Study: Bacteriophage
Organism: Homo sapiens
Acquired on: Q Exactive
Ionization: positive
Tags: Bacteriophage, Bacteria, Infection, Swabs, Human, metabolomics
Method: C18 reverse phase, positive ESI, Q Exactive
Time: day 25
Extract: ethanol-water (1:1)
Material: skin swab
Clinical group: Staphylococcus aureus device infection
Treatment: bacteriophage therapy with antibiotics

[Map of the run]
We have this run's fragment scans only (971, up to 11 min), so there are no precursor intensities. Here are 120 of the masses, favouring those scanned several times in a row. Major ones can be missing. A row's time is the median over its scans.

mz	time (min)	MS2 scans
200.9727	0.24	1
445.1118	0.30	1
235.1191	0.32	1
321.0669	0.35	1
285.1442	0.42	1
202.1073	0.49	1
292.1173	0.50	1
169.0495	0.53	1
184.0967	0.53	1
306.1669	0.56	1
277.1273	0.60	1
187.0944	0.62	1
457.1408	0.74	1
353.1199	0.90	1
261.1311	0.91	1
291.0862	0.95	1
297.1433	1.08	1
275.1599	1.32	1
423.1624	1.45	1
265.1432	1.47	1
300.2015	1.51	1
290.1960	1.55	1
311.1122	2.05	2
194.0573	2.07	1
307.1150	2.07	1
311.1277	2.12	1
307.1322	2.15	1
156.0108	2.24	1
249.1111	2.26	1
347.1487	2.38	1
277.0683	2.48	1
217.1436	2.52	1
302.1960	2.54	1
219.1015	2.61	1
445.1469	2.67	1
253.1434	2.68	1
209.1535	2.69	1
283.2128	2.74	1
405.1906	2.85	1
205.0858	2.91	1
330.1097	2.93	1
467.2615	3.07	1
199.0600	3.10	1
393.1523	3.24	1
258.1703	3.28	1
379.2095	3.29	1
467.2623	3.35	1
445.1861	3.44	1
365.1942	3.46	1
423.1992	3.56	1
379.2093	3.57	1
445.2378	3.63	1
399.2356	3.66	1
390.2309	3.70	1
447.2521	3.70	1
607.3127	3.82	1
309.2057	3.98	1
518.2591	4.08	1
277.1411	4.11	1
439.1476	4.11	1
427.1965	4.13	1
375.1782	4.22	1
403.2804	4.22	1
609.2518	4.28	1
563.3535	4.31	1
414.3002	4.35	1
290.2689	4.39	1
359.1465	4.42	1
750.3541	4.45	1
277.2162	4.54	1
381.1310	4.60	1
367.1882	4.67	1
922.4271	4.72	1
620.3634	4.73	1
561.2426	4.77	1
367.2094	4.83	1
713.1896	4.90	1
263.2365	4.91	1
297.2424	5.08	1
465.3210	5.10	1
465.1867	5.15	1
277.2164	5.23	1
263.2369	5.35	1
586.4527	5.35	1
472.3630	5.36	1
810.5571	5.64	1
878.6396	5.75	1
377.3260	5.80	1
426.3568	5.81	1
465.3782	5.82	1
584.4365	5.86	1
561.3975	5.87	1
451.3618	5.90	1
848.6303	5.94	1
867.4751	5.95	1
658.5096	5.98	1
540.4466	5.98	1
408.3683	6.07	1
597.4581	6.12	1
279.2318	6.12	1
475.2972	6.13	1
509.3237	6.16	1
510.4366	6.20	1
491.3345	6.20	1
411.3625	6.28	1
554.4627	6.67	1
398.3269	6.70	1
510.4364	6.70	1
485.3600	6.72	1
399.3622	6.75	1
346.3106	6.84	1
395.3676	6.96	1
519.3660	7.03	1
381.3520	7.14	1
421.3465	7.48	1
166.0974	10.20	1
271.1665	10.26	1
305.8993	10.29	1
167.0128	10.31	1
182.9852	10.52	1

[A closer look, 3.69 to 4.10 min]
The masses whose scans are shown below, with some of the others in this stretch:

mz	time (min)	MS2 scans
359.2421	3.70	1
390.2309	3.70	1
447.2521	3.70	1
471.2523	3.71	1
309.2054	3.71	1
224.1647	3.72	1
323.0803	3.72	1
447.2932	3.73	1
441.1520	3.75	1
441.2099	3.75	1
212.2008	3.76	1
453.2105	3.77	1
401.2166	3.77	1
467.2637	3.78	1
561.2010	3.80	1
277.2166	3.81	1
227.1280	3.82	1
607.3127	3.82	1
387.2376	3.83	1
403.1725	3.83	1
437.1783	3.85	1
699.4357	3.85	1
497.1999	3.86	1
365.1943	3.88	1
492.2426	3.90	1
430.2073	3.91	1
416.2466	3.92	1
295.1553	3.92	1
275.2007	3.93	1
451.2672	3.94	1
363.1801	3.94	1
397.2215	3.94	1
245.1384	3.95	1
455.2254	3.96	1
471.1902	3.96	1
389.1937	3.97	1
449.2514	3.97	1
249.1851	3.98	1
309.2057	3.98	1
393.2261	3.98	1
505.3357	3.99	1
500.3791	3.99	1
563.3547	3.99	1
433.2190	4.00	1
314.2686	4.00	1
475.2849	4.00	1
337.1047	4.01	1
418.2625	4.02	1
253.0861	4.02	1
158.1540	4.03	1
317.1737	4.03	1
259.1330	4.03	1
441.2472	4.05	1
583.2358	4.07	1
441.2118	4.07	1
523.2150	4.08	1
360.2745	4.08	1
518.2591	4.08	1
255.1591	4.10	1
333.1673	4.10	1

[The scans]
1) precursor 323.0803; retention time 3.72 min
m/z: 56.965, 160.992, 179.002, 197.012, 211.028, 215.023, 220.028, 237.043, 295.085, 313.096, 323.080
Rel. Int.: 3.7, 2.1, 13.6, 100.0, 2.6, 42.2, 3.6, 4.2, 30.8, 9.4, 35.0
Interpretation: Reads as metal adduct ion. (p = 0.71)

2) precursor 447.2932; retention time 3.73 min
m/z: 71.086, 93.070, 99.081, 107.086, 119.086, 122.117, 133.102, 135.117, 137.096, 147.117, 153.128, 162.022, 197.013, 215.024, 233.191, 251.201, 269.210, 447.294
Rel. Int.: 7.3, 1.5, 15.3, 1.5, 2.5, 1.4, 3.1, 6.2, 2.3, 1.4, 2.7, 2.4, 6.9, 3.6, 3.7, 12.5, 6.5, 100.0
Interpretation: [M+Na]+ of C21H44O8: PPG (7), CC(O)COC(C)COC(C)COC(C)COC(C)COC(C)COC(C)CO. (p = 0.90). Class: Organooxygen compounds. This ion alone may not settle the call.
Assigned peaks:
71.086: C5H11+
93.070: C7H9+
99.081: C6H11O+
107.086: C8H11+
119.086: C9H11+
133.102: C10H13+
135.117: C10H15+
137.096: C9H13O+
147.117: C11H15+
153.128: C10H17O+
447.294: C21H44NaO8+ precursor

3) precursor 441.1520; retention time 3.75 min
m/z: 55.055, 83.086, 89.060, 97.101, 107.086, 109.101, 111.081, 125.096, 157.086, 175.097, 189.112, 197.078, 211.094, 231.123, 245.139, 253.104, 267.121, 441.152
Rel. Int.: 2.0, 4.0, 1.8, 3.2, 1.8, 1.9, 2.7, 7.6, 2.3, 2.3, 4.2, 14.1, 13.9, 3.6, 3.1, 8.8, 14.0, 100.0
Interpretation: C22H26NaO8+; most likely C22H26O8 as [M+Na]+. No structure assigned. (p = 0.73).
Assigned peaks:
55.055: C4H7+
83.086: C6H11+
89.060: C4H9O2+
97.101: C7H13+
107.086: C8H11+
109.101: C8H13+
111.081: C7H11O+
125.096: C8H13O+
157.086: C8H13O3+
175.097: C8H15O4+
189.112: C9H17O4+
197.078: C8H14NaO4+
211.094: C9H16NaO4+
231.123: C11H19O5+
245.139: C12H21O5+
253.104: C11H18NaO5+
267.121: C12H20NaO5+
441.152: C22H26NaO8+ precursor

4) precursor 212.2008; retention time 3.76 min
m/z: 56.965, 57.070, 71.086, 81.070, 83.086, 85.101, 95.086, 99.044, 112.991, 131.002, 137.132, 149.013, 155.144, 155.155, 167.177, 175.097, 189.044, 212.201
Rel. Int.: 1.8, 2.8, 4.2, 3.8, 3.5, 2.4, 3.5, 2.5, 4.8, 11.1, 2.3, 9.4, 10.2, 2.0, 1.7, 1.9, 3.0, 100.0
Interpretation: Tentative composition C13H26NO+.

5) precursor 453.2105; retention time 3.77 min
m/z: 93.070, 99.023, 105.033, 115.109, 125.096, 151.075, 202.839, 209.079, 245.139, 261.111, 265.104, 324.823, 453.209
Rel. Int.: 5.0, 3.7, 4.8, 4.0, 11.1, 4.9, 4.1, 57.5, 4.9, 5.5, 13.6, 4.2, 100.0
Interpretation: C21H34NaO9+; most likely C21H34O9 as [M+Na]+. No structure assigned. (p = 0.72).
Assigned peaks:
93.070: C7H9+
105.033: C7H5O+
125.096: C8H13O+
151.075: C9H11O2+
209.079: C9H14NaO4+
245.139: C12H21O5+
261.111: C13H18NaO4+
265.104: C12H18NaO5+
453.209: C21H34NaO9+ precursor

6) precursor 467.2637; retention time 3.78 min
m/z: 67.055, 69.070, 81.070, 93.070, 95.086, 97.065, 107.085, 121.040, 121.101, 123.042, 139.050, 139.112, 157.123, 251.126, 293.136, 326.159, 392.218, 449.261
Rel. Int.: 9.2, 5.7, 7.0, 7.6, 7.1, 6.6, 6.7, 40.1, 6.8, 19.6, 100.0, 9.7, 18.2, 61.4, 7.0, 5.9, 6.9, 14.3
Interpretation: Low-mass fragments fit 139.112 C9H15O+, 139.050 C6H7N2O2+, 121.101 C9H13+, 107.085 C8H11+, 97.065 C6H9O+, 95.086 C7H11+, 93.070 C7H9+, 81.070 C6H9+, 67.055 C5H7+.

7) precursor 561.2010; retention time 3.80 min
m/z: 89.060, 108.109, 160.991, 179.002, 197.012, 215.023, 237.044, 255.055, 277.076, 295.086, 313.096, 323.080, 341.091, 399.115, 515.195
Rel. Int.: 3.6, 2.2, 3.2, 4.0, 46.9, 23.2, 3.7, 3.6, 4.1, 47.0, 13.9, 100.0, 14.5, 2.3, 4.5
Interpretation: Ranked ion formulas (unconfirmed): C25H39O10P2+, score 0.32.

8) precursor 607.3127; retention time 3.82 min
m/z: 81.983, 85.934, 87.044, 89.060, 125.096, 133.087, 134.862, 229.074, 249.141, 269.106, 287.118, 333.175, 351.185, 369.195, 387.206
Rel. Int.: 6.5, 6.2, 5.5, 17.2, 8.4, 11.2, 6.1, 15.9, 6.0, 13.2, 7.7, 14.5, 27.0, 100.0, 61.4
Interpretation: C33H43N4O7+; most likely C33H42N4O7 as [M+H]+. No structure assigned. (p = 0.90). Class: Tetrapyrroles and derivatives. This scan alone may not settle the call.
Assigned peaks:
87.044: C4H7O2+
125.096: C8H13O+
229.074: C13H11NO3+•
287.118: C19H15N2O+
351.185: C25H23N2+
369.195: C22H27NO4+•
387.206: C25H27N2O2+

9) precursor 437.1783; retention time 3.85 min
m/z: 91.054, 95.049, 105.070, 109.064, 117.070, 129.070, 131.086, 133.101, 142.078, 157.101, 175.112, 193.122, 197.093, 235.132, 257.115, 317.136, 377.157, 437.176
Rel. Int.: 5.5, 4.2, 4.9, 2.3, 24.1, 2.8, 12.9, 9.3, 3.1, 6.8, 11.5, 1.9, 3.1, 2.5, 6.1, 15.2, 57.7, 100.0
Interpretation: Precursor loses C2H4O2 to 377.157, C6H12O6 to 257.115. Low-mass fragments fit 157.101 C12H13+, 133.101 C10H13+, 131.086 C10H11+, 117.070 C9H9+, 105.070 C8H9+, 95.049 C6H7O+, 91.054 C7H7+. Ranked ion formulas (unconfirmed): C20H30NaO9+, score 0.37.

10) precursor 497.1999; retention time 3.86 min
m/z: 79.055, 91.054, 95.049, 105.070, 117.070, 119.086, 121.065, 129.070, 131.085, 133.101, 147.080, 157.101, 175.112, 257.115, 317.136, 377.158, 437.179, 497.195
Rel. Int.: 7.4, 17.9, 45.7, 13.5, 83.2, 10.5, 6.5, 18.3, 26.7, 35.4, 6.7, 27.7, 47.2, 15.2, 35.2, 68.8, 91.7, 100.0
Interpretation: Precursor loses C2H4O2 to 437.179, C6H12O6 to 317.136. Low-mass fragments fit 157.101 C12H13+, 133.101 C10H13+, 131.085 C10H11+, 129.070 C10H9+, 121.065 C8H9O+, 119.086 C9H11+, 117.070 C9H9+, 105.070 C8H9+, 95.049 C6H7O+, 91.054 C7H7+, 79.055 C6H7+. Often a marker: 91.054 (benzyl or tropylium); isomers are possible. Ranked ion formulas (unconfirmed): C22H34NaO11+, score 0.35.

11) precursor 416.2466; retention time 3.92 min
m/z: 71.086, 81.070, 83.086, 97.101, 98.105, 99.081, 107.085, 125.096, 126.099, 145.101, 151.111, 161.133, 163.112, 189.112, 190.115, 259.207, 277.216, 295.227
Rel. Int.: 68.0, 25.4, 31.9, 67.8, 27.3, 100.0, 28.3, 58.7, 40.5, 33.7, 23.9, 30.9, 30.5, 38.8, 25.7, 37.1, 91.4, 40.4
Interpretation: C21H38NO5S+; most likely C21H37NO5S as [M+H]+. No structure assigned. (p = 0.78).
Possible structures for C21H37NO5S [M+H]+ (probability):
CCCCCC(=O)CC(C=CCCCCCCCC(=O)O)SCC(N)C(=O)O (in silico): 7%
CCCCCC(O)C(C=C=CCCCCCCCC(=O)O)SCC(N)C(=O)O (in silico): 3%
none of these: 90%
Assigned peaks:
71.086: C5H11+
81.070: C6H9+
83.086: C6H11+
97.101: C7H13+
99.081: C6H11O+
107.085: C8H11+
125.096: C8H13O+
145.101: C11H13+
151.111: C10H15O+
161.133: C12H17+
163.112: C11H15O+
189.112: C9H17O4+
259.207: C18H27O+
277.216: C18H29O2+
295.227: C18H31O3+

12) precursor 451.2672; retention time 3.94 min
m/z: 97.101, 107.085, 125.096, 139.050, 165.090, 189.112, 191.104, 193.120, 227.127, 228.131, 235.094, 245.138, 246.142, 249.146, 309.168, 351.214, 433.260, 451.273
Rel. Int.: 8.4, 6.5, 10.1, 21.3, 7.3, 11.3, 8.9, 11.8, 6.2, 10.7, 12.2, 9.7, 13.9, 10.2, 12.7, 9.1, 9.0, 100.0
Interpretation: Low-mass fragments fit 139.050 C6H7N2O2+, 125.096 C8H13O+, 107.085 C8H11+, 97.101 C7H13+.

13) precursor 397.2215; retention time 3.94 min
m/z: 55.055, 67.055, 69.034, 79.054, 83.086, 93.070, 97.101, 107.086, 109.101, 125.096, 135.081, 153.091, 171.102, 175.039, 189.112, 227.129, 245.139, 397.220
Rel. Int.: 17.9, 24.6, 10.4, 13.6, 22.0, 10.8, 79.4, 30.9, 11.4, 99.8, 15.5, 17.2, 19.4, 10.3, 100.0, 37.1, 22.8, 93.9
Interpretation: Tentative composition C21H33O7+. This ion alone may not settle the call. (p = 0.88).
Assigned peaks:
55.055: C4H7+
67.055: C5H7+
69.034: C4H5O+
79.054: C6H7+
83.086: C6H11+
93.070: C7H9+
97.101: C7H13+
107.086: C8H11+
109.101: C8H13+
125.096: C8H13O+
135.081: C9H11O+
153.091: C9H13O2+
171.102: C9H15O3+
175.039: C10H7O3+
189.112: C9H17O4+
227.129: C12H19O4+
245.139: C12H21O5+
397.220: C21H33O7+ precursor

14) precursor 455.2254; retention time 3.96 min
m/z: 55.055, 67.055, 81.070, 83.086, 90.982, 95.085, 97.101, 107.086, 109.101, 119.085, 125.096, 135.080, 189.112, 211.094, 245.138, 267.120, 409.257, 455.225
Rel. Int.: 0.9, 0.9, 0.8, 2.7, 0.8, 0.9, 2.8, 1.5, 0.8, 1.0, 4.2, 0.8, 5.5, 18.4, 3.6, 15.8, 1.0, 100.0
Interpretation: Tentative composition C21H36NaO9+.
Assigned peaks:
55.055: C4H7+
67.055: C5H7+
81.070: C6H9+
83.086: C6H11+
95.085: C7H11+
97.101: C7H13+
107.086: C8H11+
109.101: C8H13+
119.085: C9H11+
125.096: C8H13O+
135.080: C9H11O+
189.112: C9H17O4+
211.094: C9H16NaO4+
245.138: C12H21O5+
267.120: C12H20NaO5+
455.225: C21H36NaO9+ precursor

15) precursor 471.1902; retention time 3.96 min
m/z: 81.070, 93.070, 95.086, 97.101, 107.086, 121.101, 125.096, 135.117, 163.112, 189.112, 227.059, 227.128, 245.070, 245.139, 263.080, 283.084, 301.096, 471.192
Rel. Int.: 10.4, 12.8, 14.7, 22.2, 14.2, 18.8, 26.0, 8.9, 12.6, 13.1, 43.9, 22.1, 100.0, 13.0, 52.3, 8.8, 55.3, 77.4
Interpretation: Low-mass fragments fit 163.112 C11H15O+, 135.117 C10H15+, 125.096 C8H13O+, 121.101 C9H13+, 107.086 C8H11+, 97.101 C7H13+, 95.086 C7H11+, 93.070 C7H9+, 81.070 C6H9+.

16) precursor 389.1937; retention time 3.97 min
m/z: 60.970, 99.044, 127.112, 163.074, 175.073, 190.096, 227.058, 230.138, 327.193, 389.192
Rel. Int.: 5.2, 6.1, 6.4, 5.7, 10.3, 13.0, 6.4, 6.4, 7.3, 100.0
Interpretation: Tentative composition C20H30NaO6+. (p = 0.65).
Assigned peaks:
99.044: C5H7O2+
127.112: C8H15O+
163.074: C8H12NaO2+
175.073: C9H12NaO2+
327.193: C19H28NaO3+
389.192: C20H30NaO6+ precursor

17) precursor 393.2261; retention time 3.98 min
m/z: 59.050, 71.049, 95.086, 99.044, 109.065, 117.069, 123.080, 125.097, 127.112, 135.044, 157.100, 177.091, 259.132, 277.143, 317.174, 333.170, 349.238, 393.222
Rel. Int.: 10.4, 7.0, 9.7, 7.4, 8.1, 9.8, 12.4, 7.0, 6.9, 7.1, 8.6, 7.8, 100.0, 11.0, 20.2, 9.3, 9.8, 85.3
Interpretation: Low-mass fragments fit 125.097 C8H13O+, 123.080 C8H11O+, 117.069 C9H9+, 109.065 C7H9O+, 99.044 C5H7O2+, 95.086 C7H11+, 71.049 C4H7O+, 59.050 C3H7O+. Ranked ion formulas (unconfirmed): C22H33O6+, score 0.31.

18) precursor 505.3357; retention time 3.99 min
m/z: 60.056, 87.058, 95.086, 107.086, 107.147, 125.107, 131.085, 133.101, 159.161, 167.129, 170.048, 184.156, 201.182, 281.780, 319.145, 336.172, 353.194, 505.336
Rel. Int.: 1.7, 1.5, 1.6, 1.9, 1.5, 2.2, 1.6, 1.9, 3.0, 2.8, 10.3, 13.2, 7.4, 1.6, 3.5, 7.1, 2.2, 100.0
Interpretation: Ion formula C24H50NaO9+; adduct and structure open. This ion alone may not settle the call.

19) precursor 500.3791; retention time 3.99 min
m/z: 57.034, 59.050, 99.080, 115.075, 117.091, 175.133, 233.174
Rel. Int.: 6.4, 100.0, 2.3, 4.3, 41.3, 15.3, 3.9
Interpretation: [M+NH4]+ of C24H50O9, probably PPG (8), CC(O)COC(C)COC(C)COC(C)COC(C)COC(C)COC(C)COC(C)CO. (p = 0.72). Class: Organooxygen compounds.
Possible structures for C24H50O9 [M+NH4]+ (probability):
PPG (8), CC(O)COC(C)COC(C)COC(C)COC(C)COC(C)COC(C)COC(C)CO: 72%
CC(O)COC(C)COC(C)COC(C)COCC(C)OCC(C)OCC(C)OCC(C)O: 6%
none of these: 22%
Assigned peaks:
57.034: C3H5O+
59.050: C3H7O+
115.075: C6H11O2+
117.091: C6H13O2+
175.133: C9H19O3+

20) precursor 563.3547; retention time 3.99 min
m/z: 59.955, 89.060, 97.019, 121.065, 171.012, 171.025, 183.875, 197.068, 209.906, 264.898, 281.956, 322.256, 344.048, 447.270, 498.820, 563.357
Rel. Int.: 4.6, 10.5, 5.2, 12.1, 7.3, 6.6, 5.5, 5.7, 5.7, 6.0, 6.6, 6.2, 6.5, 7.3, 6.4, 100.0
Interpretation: Tentative composition C30H52NaO8+. This scan alone may not settle the call.

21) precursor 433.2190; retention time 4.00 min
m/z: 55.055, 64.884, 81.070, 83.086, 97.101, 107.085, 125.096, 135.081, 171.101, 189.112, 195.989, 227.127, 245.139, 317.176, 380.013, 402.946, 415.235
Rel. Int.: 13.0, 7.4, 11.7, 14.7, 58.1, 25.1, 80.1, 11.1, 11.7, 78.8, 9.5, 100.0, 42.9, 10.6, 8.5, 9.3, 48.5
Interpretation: Low-mass fragments fit 135.081 C9H11O+, 125.096 C8H13O+, 107.085 C8H11+, 97.101 C7H13+, 83.086 C6H11+, 81.070 C6H9+, 55.055 C4H7+. Ranked ion formulas (unconfirmed): C20H37N2O4S2+, score 0.30; C22H34NaO7+, score 0.19.

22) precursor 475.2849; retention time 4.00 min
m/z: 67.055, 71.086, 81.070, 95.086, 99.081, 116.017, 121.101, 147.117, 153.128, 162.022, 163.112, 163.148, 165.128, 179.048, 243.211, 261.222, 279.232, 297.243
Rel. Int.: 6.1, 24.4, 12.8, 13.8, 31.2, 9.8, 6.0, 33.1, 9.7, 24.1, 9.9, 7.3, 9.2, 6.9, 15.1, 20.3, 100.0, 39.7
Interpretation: Low-mass fragments fit 165.128 C11H17O+, 163.148 C12H19+, 163.112 C11H15O+, 153.128 C10H17O+, 147.117 C11H15+, 121.101 C9H13+, 99.081 C6H11O+, 95.086 C7H11+, 81.070 C6H9+, 71.086 C5H11+, 67.055 C5H7+.

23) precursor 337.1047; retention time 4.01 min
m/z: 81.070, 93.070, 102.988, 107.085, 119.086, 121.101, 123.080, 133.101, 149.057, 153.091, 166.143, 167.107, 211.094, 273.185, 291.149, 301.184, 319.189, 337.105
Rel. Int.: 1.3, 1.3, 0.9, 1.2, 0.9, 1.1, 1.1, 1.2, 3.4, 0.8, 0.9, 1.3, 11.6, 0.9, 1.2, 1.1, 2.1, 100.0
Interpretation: Tentative composition C18H18NaO5+. This scan alone may not settle the call.

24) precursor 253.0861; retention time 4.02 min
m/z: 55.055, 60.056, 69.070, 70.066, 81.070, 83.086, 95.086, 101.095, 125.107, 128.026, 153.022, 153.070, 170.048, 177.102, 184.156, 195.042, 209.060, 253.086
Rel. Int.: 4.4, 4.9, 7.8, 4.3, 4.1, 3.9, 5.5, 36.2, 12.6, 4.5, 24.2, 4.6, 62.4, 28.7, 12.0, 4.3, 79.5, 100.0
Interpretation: Tentative composition C16H13O3+.

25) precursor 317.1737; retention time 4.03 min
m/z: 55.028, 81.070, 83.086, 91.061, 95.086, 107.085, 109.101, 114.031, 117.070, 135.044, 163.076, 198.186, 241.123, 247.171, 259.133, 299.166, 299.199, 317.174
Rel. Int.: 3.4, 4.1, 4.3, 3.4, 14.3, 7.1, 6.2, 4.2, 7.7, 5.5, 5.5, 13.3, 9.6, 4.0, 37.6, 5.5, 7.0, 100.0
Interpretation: Low-mass fragments fit 117.070 C9H9+, 109.101 C8H13+, 107.085 C8H11+, 95.086 C7H11+, 81.070 C6H9+.

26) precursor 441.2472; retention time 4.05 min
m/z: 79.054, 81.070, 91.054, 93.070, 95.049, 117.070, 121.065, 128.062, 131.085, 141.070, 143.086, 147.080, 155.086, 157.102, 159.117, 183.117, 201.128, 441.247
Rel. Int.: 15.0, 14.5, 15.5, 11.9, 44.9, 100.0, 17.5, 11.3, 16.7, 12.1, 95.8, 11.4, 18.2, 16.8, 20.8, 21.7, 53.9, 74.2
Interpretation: Level 4: C23H36O8 | [M+H]+.
Assigned peaks:
79.054: C6H7+
81.070: C6H9+
91.054: C7H7+
93.070: C7H9+
95.049: C6H7O+
117.070: C9H9+
121.065: C8H9O+
128.062: C10H8+•
131.085: C10H11+
141.070: C11H9+
143.086: C11H11+
147.080: C10H11O+
155.086: C12H11+
157.102: C12H13+
159.117: C12H15+
183.117: C14H15+
201.128: C14H17O+
441.247: C23H37O8+ precursor

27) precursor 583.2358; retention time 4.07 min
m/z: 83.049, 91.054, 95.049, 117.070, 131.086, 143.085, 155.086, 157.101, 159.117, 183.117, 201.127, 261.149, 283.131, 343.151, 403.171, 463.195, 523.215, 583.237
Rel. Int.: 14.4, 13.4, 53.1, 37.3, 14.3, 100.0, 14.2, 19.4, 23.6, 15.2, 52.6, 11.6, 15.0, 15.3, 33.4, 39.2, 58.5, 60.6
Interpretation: Tentative composition C26H40NaO13+. (p = 0.74).
Assigned peaks:
83.049: C5H7O+
91.054: C7H7+
95.049: C6H7O+
117.070: C9H9+
131.086: C10H11+
143.085: C11H11+
155.086: C12H11+
157.101: C12H13+
159.117: C12H15+
183.117: C14H15+
201.127: C14H17O+
261.149: C16H21O3+
283.131: C16H20NaO3+
343.151: C18H24NaO5+
463.195: C22H32NaO9+
523.215: C24H36NaO11+
583.237: C26H40NaO13+ precursor

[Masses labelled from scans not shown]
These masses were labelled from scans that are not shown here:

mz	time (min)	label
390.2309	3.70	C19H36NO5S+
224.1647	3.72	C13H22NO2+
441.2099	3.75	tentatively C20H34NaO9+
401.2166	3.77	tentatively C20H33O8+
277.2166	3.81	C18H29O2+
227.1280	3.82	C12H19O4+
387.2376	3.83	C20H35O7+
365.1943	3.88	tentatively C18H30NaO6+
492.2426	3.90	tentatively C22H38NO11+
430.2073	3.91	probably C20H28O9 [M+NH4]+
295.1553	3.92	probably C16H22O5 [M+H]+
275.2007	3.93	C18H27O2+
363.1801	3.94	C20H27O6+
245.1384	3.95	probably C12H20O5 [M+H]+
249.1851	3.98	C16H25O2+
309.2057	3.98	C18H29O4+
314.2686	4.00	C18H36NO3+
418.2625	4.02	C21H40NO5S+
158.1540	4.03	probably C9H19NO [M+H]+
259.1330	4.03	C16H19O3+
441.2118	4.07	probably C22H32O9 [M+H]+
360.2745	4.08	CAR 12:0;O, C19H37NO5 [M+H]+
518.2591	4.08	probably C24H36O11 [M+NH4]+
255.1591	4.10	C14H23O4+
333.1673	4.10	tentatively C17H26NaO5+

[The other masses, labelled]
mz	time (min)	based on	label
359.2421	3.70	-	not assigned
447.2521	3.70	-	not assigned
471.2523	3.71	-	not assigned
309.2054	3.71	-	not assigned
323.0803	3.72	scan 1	probably a metal adduct ion
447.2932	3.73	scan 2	likely PPG (7), C21H44O8 [M+Na]+, usually a lab contaminant
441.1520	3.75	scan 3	probably C22H26O8 [M+Na]+
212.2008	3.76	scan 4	tentatively C13H26NO+
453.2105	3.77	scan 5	probably C21H34O9 [M+Na]+
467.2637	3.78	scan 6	not assigned
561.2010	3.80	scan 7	not assigned
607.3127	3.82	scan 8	probably C33H42N4O7 [M+H]+
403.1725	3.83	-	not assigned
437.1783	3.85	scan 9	not assigned
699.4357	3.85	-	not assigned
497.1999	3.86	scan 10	not assigned
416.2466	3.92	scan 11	probably C21H37NO5S [M+H]+
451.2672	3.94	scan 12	not assigned
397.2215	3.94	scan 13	tentatively C21H33O7+
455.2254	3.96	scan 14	tentatively C21H36NaO9+
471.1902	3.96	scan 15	not assigned
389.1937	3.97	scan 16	tentatively C20H30NaO6+
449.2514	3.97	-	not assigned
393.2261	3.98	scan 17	not assigned
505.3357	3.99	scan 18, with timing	probably [M+Na]+ of the molecule that gives 500.3791 (likely PPG (8)), usually a lab contaminant
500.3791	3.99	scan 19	likely PPG (8), C24H50O9 [M+NH4]+, usually a lab contaminant
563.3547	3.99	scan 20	tentatively C30H52NaO8+
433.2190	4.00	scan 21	not assigned
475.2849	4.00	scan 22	not assigned
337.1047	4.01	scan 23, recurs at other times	tentatively C18H18NaO5+ (perhaps background, or a peak's tail)
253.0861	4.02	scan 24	tentatively C16H13O3+
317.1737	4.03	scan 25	not assigned
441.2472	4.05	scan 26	probably C23H36O8 [M+H]+
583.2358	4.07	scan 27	tentatively C26H40NaO13+
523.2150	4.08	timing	probably [M+Na]+ of the molecule that gives 518.2591 (C24H36O11)

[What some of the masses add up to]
- At 3.99 min, 2 masses probably come from one molecule, likely PPG (8) (C24H50O9), usually a lab contaminant: 500.3791 [M+NH4]+ and 505.3357 [M+Na]+.
- At 4.08 min, 2 masses probably come from one molecule, C24H36O11: 518.2591 [M+NH4]+ and 523.2150 [M+Na]+.